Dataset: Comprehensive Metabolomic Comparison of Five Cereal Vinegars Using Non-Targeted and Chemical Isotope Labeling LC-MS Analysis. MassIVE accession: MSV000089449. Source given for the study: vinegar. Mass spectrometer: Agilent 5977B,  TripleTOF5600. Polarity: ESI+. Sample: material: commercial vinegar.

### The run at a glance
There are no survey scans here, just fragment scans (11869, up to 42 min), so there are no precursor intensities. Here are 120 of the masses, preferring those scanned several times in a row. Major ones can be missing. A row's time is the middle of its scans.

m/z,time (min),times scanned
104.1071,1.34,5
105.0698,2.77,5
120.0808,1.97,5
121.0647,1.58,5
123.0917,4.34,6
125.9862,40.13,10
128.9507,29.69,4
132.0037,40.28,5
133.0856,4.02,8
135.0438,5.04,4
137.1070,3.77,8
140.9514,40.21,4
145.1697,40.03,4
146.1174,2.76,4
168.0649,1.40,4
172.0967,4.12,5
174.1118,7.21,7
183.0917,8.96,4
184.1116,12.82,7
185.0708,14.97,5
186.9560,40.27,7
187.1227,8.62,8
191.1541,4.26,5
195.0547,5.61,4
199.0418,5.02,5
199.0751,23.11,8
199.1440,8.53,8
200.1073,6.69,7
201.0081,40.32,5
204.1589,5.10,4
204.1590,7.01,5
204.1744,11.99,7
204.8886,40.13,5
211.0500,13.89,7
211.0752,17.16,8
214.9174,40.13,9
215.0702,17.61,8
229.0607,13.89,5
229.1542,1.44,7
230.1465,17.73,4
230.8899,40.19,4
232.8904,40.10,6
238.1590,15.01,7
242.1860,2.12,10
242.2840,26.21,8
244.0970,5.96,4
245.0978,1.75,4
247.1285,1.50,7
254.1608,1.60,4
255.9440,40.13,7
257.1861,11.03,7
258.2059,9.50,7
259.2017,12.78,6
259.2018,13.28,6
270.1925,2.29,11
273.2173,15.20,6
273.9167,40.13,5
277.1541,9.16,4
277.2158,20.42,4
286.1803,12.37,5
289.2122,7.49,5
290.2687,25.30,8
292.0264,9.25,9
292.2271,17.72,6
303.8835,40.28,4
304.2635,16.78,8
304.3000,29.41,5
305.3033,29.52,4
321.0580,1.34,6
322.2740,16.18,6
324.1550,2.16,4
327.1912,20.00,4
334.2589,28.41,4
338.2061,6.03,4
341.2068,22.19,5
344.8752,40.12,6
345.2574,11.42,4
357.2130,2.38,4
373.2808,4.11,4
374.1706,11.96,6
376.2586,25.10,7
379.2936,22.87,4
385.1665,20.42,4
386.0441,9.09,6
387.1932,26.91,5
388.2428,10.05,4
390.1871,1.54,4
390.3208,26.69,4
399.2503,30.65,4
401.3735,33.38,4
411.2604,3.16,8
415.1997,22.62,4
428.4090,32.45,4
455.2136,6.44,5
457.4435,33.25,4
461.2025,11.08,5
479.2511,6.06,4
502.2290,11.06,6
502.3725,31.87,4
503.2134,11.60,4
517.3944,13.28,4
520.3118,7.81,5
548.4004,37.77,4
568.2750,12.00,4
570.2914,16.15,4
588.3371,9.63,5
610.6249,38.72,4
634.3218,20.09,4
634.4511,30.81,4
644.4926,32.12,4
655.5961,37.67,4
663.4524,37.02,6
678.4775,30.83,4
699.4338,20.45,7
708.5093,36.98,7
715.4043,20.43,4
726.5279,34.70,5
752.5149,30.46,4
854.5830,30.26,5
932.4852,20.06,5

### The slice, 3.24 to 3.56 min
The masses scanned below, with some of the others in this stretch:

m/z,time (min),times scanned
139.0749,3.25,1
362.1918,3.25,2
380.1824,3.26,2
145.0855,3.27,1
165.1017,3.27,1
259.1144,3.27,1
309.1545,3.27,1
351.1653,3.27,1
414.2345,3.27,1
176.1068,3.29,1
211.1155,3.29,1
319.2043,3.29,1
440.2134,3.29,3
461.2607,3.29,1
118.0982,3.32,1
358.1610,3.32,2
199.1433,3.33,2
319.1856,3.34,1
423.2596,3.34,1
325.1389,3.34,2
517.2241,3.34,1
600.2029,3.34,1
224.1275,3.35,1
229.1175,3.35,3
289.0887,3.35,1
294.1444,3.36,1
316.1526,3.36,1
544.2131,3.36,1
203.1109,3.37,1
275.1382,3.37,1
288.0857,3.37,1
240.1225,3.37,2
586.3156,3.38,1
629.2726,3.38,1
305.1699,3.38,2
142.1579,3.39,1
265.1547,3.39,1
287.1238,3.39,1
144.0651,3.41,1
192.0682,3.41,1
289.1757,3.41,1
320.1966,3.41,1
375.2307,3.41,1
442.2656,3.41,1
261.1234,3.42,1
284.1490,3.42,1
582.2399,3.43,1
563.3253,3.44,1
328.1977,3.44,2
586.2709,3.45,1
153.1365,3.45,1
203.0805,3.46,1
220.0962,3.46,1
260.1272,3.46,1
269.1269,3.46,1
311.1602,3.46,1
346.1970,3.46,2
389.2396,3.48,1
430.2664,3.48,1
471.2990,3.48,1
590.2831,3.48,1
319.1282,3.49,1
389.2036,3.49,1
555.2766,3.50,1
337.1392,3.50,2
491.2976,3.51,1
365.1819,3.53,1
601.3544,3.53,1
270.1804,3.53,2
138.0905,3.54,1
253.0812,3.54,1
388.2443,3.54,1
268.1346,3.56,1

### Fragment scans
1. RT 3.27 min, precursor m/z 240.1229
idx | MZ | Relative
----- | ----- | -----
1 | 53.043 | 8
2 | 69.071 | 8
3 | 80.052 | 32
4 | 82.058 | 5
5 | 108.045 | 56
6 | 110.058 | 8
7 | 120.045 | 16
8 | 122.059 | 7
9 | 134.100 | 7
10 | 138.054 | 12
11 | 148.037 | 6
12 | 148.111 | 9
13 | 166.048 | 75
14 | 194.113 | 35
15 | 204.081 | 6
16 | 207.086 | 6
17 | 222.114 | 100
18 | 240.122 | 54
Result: Ion C12H18NO4+, likely [M+H]+ of C12H17NO4; structure open. Estimated probability 0.79.
Annotated peaks:
m/z 240.122 precursor
m/z 222.114 C12H16NO3+
m/z 148.111 C10H14N+
m/z 138.054 C7H8NO2+
m/z 122.059 C7H8NO+
m/z 120.045 C7H6NO+
m/z 108.045 C6H6NO+
m/z 69.071 C5H9+

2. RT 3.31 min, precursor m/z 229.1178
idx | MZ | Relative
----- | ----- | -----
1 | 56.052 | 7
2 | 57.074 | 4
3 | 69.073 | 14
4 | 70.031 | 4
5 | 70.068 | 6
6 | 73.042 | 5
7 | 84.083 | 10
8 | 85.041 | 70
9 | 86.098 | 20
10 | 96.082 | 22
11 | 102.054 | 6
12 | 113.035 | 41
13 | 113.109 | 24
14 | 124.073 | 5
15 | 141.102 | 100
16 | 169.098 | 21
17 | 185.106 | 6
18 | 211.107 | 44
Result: Losses from the precursor: H2O to 211.107, C2H4O2 to 169.098. Low-mass fragments fit 102.054 C4H8NO2+, 96.082 C6H10N+. No confident formula. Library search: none.

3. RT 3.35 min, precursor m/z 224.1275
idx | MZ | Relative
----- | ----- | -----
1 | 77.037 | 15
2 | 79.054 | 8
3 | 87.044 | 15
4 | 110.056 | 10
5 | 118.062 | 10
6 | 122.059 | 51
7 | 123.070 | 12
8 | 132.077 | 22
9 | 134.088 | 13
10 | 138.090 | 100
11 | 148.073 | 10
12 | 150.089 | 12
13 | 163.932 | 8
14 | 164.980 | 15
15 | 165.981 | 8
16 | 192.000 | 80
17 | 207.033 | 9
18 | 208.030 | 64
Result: Tentative composition C12H18NO3+. The call may need more than this one scan. Much of the strong signal is not assigned to this ion.

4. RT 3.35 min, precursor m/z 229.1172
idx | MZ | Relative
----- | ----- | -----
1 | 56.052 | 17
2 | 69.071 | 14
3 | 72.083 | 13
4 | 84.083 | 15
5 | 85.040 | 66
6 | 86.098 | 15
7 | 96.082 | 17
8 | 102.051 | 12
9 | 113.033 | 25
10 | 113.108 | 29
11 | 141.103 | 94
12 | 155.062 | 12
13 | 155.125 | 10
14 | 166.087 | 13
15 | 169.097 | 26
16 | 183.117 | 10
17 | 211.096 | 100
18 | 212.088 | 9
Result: Tentative composition C10H17N2O4+. Estimated probability 0.65.
Annotated peaks:
m/z 169.097 C8H13N2O2+
m/z 166.087 C9H12NO2+
m/z 141.103 C7H13N2O+
m/z 113.108 C6H13N2+
m/z 113.033 C4H5N2O2+
m/z 85.040 C3H5N2O+
m/z 69.071 C5H9+

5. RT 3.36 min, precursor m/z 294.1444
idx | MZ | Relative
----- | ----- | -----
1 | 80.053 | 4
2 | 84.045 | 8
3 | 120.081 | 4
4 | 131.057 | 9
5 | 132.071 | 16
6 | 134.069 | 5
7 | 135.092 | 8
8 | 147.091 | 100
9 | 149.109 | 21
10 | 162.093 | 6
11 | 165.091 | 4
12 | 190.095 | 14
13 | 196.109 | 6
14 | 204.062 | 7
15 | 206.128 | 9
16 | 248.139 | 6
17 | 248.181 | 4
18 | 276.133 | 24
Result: Ion C14H20N3O4+, likely [M+H]+ of C14H19N3O4; structure open. Estimated probability 0.81.
Annotated peaks:
m/z 276.133 C14H18N3O3+
m/z 248.139 C13H18N3O2+
m/z 206.128 C11H16N3O+
m/z 196.109 C9H14N3O2+
m/z 165.091 C10H13O2+
m/z 149.109 C9H13N2+
m/z 147.091 C9H11N2+
m/z 135.092 C8H11N2+
m/z 120.081 C8H10N+
m/z 84.045 C4H6NO+

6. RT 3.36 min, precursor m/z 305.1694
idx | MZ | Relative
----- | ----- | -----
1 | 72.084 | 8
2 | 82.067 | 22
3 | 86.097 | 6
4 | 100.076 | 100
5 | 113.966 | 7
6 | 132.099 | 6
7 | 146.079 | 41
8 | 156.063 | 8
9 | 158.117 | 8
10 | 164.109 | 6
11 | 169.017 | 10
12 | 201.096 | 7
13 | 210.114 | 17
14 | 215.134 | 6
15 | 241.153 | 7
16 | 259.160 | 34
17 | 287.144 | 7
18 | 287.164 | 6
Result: Low-mass fragments fit 86.097 C5H12N+. No confident formula. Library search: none.

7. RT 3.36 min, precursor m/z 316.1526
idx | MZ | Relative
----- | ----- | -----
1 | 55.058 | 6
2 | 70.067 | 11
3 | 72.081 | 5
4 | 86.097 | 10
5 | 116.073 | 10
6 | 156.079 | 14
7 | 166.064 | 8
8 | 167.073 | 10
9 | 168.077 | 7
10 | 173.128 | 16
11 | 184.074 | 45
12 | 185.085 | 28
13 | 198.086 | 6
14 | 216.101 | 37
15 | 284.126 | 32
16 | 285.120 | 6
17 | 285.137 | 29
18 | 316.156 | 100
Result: Losses from the precursor: CH4O to 284.126. Low-mass fragments fit 86.097 C5H12N+, 72.081 C4H10N+. No confident formula. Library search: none.

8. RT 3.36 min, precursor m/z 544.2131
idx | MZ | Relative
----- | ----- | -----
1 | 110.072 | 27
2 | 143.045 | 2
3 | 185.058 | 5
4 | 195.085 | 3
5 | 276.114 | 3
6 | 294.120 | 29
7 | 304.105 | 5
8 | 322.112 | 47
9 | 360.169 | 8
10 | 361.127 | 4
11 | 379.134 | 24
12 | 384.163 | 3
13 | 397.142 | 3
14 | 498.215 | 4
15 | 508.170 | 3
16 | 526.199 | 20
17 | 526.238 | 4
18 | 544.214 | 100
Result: Ion C24H30N7O8+, likely [M+H]+ of C24H29N7O8; structure open. Estimated probability 0.86.
Annotated peaks:
m/z 544.214 precursor
m/z 379.134 C15H19N6O6+
m/z 304.105 C13H14N5O4+
m/z 185.058 C8H5N6+
m/z 143.045 C5H7N2O3+
m/z 110.072 C5H8N3+

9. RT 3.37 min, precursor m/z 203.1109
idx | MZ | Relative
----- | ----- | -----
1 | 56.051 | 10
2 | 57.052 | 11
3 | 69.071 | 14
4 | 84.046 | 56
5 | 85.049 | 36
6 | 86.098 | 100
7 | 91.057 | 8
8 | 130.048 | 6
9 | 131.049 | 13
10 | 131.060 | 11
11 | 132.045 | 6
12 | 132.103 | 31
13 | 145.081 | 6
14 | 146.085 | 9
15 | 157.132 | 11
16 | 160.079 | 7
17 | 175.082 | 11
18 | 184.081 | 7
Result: Tentative composition C9H16NO4+. The selected precursor is its M+1 isotope peak. Estimated probability 0.88.

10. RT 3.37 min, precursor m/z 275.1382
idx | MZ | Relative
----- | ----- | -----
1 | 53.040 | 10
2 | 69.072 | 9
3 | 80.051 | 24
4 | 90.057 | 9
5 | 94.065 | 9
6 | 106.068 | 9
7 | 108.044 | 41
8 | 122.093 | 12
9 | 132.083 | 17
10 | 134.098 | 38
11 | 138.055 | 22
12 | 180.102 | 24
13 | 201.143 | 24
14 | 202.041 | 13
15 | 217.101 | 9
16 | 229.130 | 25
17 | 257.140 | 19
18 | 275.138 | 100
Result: Ion C15H19N2O3+, likely [M+H]+ of C15H18N2O3; structure open. Estimated probability 0.81.
Annotated peaks:
m/z 275.138 precursor
m/z 180.102 C10H14NO2+
m/z 138.055 C7H8NO2+
m/z 134.098 C9H12N+
m/z 108.044 C6H6NO+
m/z 94.065 C6H8N+
m/z 80.051 C5H6N+

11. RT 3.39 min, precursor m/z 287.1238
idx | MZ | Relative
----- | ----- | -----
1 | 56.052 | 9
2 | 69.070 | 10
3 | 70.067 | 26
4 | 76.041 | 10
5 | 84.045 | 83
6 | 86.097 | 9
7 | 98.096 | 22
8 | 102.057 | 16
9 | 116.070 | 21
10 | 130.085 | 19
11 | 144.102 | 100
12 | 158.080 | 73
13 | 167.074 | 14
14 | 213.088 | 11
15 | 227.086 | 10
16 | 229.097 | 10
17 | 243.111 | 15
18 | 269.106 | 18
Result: Losses from the precursor: C8H13NO5 to 84.045. Low-mass fragments fit 116.070 C5H10NO2+, 98.096 C6H12N+, 86.097 C5H12N+, 84.045 C4H6NO+, 69.070 C5H9+. No confident formula. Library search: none.

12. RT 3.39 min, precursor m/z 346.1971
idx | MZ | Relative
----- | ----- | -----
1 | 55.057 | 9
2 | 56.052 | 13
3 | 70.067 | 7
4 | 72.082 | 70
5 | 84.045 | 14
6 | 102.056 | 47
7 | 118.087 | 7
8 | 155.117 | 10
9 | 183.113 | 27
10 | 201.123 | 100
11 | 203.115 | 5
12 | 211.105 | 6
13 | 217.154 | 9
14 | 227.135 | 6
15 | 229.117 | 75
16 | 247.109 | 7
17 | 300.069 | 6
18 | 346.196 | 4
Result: Ion C15H28N3O6+, likely [M+H]+ of C15H27N3O6; structure open. Estimated probability 0.96.
Chance of each structure for C15H27N3O6 [M+H]+:
0.28 Val-Glu-Val, CC(C)C(N)C(=O)NC(CCC(=O)O)C(=O)NC(C(=O)O)C(C)C
0.10 Glu-Val-Val, CC(C)C(NC(=O)C(NC(=O)C(N)CCC(=O)O)C(C)C)C(=O)O
0.62 none of these
Annotated peaks:
m/z 346.196 precursor
m/z 247.109 C13H15N2O3+
m/z 229.117 C10H17N2O4+
m/z 217.154 C10H21N2O3+
m/z 201.123 C9H17N2O3+
m/z 183.113 C9H15N2O2+
m/z 155.117 C8H15N2O+
m/z 118.087 C5H12NO2+
m/z 102.056 C4H8NO2+
m/z 84.045 C4H6NO+

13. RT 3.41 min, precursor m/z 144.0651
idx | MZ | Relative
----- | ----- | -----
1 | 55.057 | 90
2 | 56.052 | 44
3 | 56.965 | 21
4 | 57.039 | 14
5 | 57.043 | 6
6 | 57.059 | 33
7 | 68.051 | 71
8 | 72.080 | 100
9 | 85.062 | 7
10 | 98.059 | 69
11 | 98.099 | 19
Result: Composition C6H10NO3+; not identified further. Much of the strong signal is not assigned to this ion.

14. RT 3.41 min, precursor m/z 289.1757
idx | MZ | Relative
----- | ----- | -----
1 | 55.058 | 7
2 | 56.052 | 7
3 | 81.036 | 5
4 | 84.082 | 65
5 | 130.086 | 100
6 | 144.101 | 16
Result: Ion C13H25N2O5+, likely [M+H]+ of C13H24N2O5; structure open. Estimated probability 0.97.
Annotated peaks:
m/z 144.101 C7H14NO2+
m/z 130.086 C6H12NO2+
m/z 84.082 C5H10N+

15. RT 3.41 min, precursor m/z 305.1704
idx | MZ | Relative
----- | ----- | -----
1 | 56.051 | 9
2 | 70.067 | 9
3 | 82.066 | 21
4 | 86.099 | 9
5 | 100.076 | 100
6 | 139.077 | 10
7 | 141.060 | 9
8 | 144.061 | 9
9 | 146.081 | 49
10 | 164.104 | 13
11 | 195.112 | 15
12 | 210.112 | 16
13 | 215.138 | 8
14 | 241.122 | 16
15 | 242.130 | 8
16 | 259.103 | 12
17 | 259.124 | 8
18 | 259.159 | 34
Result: Tentative composition C13H25N2O6+. Estimated probability 0.59.
Annotated peaks:
m/z 215.138 C10H19N2O3+
m/z 210.112 C11H16NO3+
m/z 195.112 C10H15N2O2+
m/z 146.081 C6H12NO3+
m/z 100.076 C5H10NO+
m/z 82.066 C5H8N+

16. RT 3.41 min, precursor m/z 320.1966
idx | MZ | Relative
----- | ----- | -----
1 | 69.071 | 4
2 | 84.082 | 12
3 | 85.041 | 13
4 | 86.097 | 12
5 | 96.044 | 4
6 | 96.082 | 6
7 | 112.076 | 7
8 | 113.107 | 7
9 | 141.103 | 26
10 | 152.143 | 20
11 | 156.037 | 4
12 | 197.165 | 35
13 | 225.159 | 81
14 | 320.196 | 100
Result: Composition C17H26N3O3+; not identified further. Estimated probability 0.95.
Annotated peaks:
m/z 320.196 precursor
m/z 225.159 C12H21N2O2+
m/z 197.165 C11H21N2O+
m/z 152.143 C10H18N+
m/z 141.103 C7H13N2O+
m/z 113.107 C6H13N2+
m/z 112.076 C6H10NO+
m/z 96.082 C6H10N+
m/z 96.044 C5H6NO+
m/z 86.097 C5H12N+
m/z 85.041 C3H5N2O+
m/z 84.082 C5H10N+
m/z 69.071 C5H9+

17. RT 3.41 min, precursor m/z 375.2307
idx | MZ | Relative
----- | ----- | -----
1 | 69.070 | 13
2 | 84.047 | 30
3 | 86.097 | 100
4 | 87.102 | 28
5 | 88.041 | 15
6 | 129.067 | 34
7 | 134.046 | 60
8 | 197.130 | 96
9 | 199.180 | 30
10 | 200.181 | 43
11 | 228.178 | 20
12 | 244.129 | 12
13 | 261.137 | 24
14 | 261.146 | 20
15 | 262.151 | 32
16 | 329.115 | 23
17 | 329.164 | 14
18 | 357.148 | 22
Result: Ion C17H32N3O6+, likely [M+H]+ of C17H31N3O6; structure open. The selected precursor is its M+1 isotope peak. Estimated probability 0.89.

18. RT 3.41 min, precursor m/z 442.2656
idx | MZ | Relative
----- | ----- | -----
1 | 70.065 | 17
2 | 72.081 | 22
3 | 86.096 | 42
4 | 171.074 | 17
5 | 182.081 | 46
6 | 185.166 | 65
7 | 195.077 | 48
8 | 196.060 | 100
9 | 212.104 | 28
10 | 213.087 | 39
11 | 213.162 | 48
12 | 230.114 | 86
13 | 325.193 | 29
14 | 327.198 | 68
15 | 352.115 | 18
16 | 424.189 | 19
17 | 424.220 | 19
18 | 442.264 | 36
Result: Tentative composition C20H36N5O6+. Estimated probability 0.59.
Annotated peaks:
m/z 442.264 precursor
m/z 230.114 C9H16N3O4+
m/z 213.087 C9H13N2O4+
m/z 212.104 C9H14N3O3+
m/z 196.060 C9H10NO4+
m/z 195.077 C9H11N2O3+
m/z 185.166 C10H21N2O+
m/z 182.081 C9H12NO3+
m/z 86.096 C5H12N+
m/z 72.081 C4H10N+
m/z 70.065 C4H8N+

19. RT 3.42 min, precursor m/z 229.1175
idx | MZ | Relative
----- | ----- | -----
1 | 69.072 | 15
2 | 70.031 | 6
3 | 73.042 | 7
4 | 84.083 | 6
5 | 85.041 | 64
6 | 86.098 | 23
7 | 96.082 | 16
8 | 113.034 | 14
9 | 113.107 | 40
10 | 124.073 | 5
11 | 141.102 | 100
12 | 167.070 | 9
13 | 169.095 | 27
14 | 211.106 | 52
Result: Composition C10H17N2O4+; not identified further. Estimated probability 1.00. Likely class: Carboxylic acids and derivatives.
Annotated peaks:
m/z 211.106 C10H15N2O3+
m/z 167.070 C9H11O3+
m/z 141.102 C7H13N2O+
m/z 113.107 C6H13N2+
m/z 113.034 C4H5N2O2+
m/z 96.082 C6H10N+
m/z 86.098 C5H12N+
m/z 85.041 C3H5N2O+

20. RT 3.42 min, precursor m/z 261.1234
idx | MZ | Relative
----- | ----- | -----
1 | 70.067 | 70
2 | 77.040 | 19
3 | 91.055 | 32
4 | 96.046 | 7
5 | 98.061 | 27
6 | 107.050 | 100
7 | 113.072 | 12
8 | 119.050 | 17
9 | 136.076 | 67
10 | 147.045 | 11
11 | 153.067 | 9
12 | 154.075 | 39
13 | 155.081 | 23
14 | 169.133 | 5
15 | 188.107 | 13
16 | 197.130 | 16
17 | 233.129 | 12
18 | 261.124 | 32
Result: cyclo(tyrosyl-prolyl), O=C1NC(Cc2ccc(O)cc2)C(=O)N2CCCC12 or a close isomer (C14H16N2O3, [M+H]+). Estimated probability 0.95. Likely class: Carboxylic acids and derivatives.
Annotated peaks:
m/z 261.124 precursor
m/z 233.129 C13H17N2O2+
m/z 188.107 C12H14NO+
m/z 155.081 C7H11N2O2+
m/z 153.067 C7H9N2O2+
m/z 147.045 C9H7O2+
m/z 136.076 C8H10NO+
m/z 119.050 C8H7O+
m/z 113.072 C5H9N2O+
m/z 107.050 C7H7O+
m/z 98.061 C5H8NO+
m/z 91.055 C7H7+

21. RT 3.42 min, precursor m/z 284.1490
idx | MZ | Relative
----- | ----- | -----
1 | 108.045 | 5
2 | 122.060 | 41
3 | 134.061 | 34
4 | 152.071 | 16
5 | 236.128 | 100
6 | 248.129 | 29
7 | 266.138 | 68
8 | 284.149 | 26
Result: Ion C14H22NO5+, likely [M+H]+ of C14H21NO5; structure open. Estimated probability 0.74.
Annotated peaks:
m/z 284.149 precursor
m/z 266.138 C14H20NO4+
m/z 248.129 C14H18NO3+
m/z 236.128 C13H18NO3+
m/z 152.071 C8H10NO2+
m/z 134.061 C8H8NO+
m/z 122.060 C7H8NO+
m/z 108.045 C6H6NO+

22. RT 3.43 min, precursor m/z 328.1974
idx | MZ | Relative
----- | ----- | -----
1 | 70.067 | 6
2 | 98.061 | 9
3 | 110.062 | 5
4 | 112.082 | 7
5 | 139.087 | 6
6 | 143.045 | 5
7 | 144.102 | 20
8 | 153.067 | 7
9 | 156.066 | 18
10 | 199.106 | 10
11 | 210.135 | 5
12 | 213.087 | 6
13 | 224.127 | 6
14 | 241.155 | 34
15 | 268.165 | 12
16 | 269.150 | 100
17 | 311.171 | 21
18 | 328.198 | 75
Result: Ion C14H26N5O4+, likely [M+H]+ of C14H25N5O4; structure open. Estimated probability 0.99.
Annotated peaks:
m/z 328.198 precursor
m/z 311.171 C14H23N4O4+
m/z 269.150 C13H21N2O4+
m/z 268.165 C13H22N3O3+
m/z 241.155 C12H21N2O3+
m/z 224.127 C12H18NO3+
m/z 213.087 C9H13N2O4+
m/z 210.135 C9H16N5O+
m/z 156.066 C7H10NO3+
m/z 144.102 C7H14NO2+
m/z 143.045 C5H7N2O3+
m/z 139.087 C7H11N2O+
m/z 98.061 C5H8NO+

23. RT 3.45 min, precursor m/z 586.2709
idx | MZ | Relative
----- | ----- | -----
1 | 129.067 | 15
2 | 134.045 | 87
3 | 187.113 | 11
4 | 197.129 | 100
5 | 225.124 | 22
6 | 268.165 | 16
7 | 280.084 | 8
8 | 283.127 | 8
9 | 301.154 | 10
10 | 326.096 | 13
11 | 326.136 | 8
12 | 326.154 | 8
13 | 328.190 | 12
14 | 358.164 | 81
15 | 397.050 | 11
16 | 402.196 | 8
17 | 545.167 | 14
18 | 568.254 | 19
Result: No confident formula. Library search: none.

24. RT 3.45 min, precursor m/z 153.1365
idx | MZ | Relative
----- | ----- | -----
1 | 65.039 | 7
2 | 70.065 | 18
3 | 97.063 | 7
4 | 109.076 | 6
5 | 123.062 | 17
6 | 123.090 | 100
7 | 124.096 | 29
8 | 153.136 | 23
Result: Low-mass fragments fit 70.065 C4H8N+. No confident formula. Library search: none.

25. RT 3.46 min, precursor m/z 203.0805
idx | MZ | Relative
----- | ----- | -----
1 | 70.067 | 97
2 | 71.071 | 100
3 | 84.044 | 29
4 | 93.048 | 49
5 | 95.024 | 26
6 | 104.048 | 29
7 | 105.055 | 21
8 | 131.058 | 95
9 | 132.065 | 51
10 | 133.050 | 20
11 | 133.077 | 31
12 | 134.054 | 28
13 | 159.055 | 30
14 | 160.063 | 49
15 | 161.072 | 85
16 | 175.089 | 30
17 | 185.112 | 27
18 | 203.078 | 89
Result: Losses from the precursor: C2H2O to 161.072. Low-mass fragments fit 132.065 C5H10NO3+, 84.044 C4H6NO+. No confident formula. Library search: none.

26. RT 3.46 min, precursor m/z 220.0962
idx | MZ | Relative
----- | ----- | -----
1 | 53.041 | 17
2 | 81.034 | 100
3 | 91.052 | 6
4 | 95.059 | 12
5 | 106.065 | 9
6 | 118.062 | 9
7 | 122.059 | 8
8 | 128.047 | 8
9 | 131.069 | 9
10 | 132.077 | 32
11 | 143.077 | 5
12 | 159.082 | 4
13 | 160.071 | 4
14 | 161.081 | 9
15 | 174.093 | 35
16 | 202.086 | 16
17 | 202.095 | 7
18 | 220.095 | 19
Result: Tentative composition C12H14NO3+. The call may need more than this one scan. Estimated probability 0.64.
Annotated peaks:
m/z 220.095 precursor
m/z 202.086 C12H12NO2+
m/z 122.059 C7H8NO+
m/z 106.065 C7H8N+
m/z 81.034 C5H5O+

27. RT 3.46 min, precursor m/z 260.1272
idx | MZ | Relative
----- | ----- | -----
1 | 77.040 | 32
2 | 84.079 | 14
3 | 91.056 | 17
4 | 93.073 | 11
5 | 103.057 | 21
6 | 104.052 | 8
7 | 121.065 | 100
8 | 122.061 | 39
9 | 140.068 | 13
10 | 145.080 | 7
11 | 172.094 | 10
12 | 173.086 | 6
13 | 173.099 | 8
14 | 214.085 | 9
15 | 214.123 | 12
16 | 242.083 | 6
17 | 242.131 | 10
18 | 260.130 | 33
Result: Ion C15H18NO3+, likely [M+H]+ of C15H17NO3; structure open. Estimated probability 0.94.
Annotated peaks:
m/z 260.130 precursor
m/z 214.123 C14H16NO+
m/z 122.061 C7H8NO+
m/z 121.065 C8H9O+
m/z 77.040 C6H5+

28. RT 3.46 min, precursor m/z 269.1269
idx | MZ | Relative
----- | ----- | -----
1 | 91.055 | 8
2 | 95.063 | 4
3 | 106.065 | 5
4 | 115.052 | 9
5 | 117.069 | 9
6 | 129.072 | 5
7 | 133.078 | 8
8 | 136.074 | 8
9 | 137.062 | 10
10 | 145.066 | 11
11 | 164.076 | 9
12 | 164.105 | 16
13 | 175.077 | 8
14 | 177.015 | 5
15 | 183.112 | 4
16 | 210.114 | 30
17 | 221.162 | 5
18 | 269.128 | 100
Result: Low-mass fragments fit 106.065 C7H8N+, 91.055 C7H7+. No confident formula. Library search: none.

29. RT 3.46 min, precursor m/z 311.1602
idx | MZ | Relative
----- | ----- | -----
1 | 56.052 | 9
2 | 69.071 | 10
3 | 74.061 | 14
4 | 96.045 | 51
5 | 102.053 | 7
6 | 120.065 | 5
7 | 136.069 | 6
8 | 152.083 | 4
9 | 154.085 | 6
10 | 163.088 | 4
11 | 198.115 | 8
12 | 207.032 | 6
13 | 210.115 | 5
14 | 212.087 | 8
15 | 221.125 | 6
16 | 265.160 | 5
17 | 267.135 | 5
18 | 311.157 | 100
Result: Low-mass fragments fit 120.065 C4H10NO3+, 74.061 C3H8NO+. Tentative formulas, best first: C15H23N2O5+, score 0.10. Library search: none.

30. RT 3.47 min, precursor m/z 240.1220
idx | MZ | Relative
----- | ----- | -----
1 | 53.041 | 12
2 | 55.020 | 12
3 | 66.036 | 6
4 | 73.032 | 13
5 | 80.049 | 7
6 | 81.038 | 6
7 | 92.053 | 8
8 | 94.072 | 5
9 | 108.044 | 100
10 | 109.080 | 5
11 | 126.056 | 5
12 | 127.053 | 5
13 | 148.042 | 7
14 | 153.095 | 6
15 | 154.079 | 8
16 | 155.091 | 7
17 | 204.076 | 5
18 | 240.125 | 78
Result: Ion C12H18NO4+, likely [M+H]+ of C12H17NO4; structure open. Estimated probability 0.80.
Annotated peaks:
m/z 240.125 precursor
m/z 127.053 C10H7+
m/z 126.056 C6H8NO2+
m/z 108.044 C6H6NO+
m/z 80.049 C5H6N+

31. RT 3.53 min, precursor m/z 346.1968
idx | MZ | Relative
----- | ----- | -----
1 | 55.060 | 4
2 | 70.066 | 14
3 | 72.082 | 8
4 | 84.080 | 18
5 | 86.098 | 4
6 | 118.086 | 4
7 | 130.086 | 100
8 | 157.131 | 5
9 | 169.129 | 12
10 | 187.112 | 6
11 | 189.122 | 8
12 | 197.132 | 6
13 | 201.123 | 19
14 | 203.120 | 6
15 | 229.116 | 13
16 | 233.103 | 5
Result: Tentative composition C15H28N3O6+. Estimated probability 0.69.
Annotated peaks:
m/z 233.103 C10H17O6+
m/z 201.123 C9H17N2O3+
m/z 189.122 C8H17N2O3+
m/z 187.112 C13H15O+
m/z 130.086 C6H12NO2+
m/z 118.086 C5H12NO2+
m/z 86.098 C5H12N+
m/z 84.080 C5H10N+
m/z 70.066 C4H8N+

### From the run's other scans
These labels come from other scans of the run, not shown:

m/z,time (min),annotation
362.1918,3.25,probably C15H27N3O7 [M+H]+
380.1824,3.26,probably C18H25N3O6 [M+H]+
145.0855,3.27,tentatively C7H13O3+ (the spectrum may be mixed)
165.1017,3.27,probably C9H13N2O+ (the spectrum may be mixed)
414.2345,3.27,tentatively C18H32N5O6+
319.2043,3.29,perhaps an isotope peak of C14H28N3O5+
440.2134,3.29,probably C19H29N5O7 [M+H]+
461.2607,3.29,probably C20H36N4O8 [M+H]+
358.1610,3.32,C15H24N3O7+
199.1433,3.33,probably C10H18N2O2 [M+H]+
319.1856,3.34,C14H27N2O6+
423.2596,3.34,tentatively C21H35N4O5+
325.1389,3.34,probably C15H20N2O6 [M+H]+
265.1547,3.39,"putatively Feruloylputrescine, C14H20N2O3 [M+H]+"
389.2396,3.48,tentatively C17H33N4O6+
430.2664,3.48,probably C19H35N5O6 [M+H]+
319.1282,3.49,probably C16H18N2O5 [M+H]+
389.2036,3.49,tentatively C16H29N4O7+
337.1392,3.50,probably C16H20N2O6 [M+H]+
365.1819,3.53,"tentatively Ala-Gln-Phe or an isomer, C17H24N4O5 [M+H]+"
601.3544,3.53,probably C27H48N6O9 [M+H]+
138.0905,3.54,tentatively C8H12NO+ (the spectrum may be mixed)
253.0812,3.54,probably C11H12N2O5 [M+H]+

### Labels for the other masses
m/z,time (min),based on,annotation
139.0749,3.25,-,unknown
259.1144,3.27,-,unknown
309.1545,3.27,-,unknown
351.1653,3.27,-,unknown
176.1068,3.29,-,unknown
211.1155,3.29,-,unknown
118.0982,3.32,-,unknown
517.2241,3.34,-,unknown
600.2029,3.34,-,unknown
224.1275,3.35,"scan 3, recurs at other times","tentatively C12H18NO3+ (the spectrum may be mixed) (perhaps background, or a peak's tail)"
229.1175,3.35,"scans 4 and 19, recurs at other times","tentatively C10H17N2O4+ (perhaps background, or a peak's tail)"
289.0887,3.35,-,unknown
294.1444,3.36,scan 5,probably C14H19N3O4 [M+H]+
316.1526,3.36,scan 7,unknown
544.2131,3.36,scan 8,probably C24H29N7O8 [M+H]+
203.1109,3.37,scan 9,perhaps an isotope peak of C9H16NO4+
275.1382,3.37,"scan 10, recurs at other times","probably C15H18N2O3 [M+H]+ (perhaps background, or a peak's tail)"
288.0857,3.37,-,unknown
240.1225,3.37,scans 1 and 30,probably C12H17NO4 [M+H]+
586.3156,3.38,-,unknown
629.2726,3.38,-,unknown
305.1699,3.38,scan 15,tentatively C13H25N2O6+
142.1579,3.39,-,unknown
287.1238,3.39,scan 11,unknown
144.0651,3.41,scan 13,probably C6H10NO3+ (the spectrum may be mixed)
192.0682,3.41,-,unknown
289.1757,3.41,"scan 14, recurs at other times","probably C13H24N2O5 [M+H]+ (perhaps background, or a peak's tail)"
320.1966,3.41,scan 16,C17H26N3O3+
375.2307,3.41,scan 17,perhaps an isotope peak of C17H32N3O6+
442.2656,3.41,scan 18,tentatively C20H36N5O6+
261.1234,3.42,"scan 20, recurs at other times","cyclo(tyrosyl-prolyl) or an isomer, C14H16N2O3 [M+H]+ (perhaps background, or a peak's tail)"
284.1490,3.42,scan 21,probably C14H21NO5 [M+H]+
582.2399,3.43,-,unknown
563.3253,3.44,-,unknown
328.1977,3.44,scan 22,probably C14H25N5O4 [M+H]+
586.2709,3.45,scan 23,unknown
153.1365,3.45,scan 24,unknown
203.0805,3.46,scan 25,unknown
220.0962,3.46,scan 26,tentatively C12H14NO3+
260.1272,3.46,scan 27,probably C15H17NO3 [M+H]+
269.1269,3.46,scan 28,unknown
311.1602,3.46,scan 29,unknown
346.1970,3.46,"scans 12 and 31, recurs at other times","probably C15H27N3O6 [M+H]+ (perhaps background, or a peak's tail)"
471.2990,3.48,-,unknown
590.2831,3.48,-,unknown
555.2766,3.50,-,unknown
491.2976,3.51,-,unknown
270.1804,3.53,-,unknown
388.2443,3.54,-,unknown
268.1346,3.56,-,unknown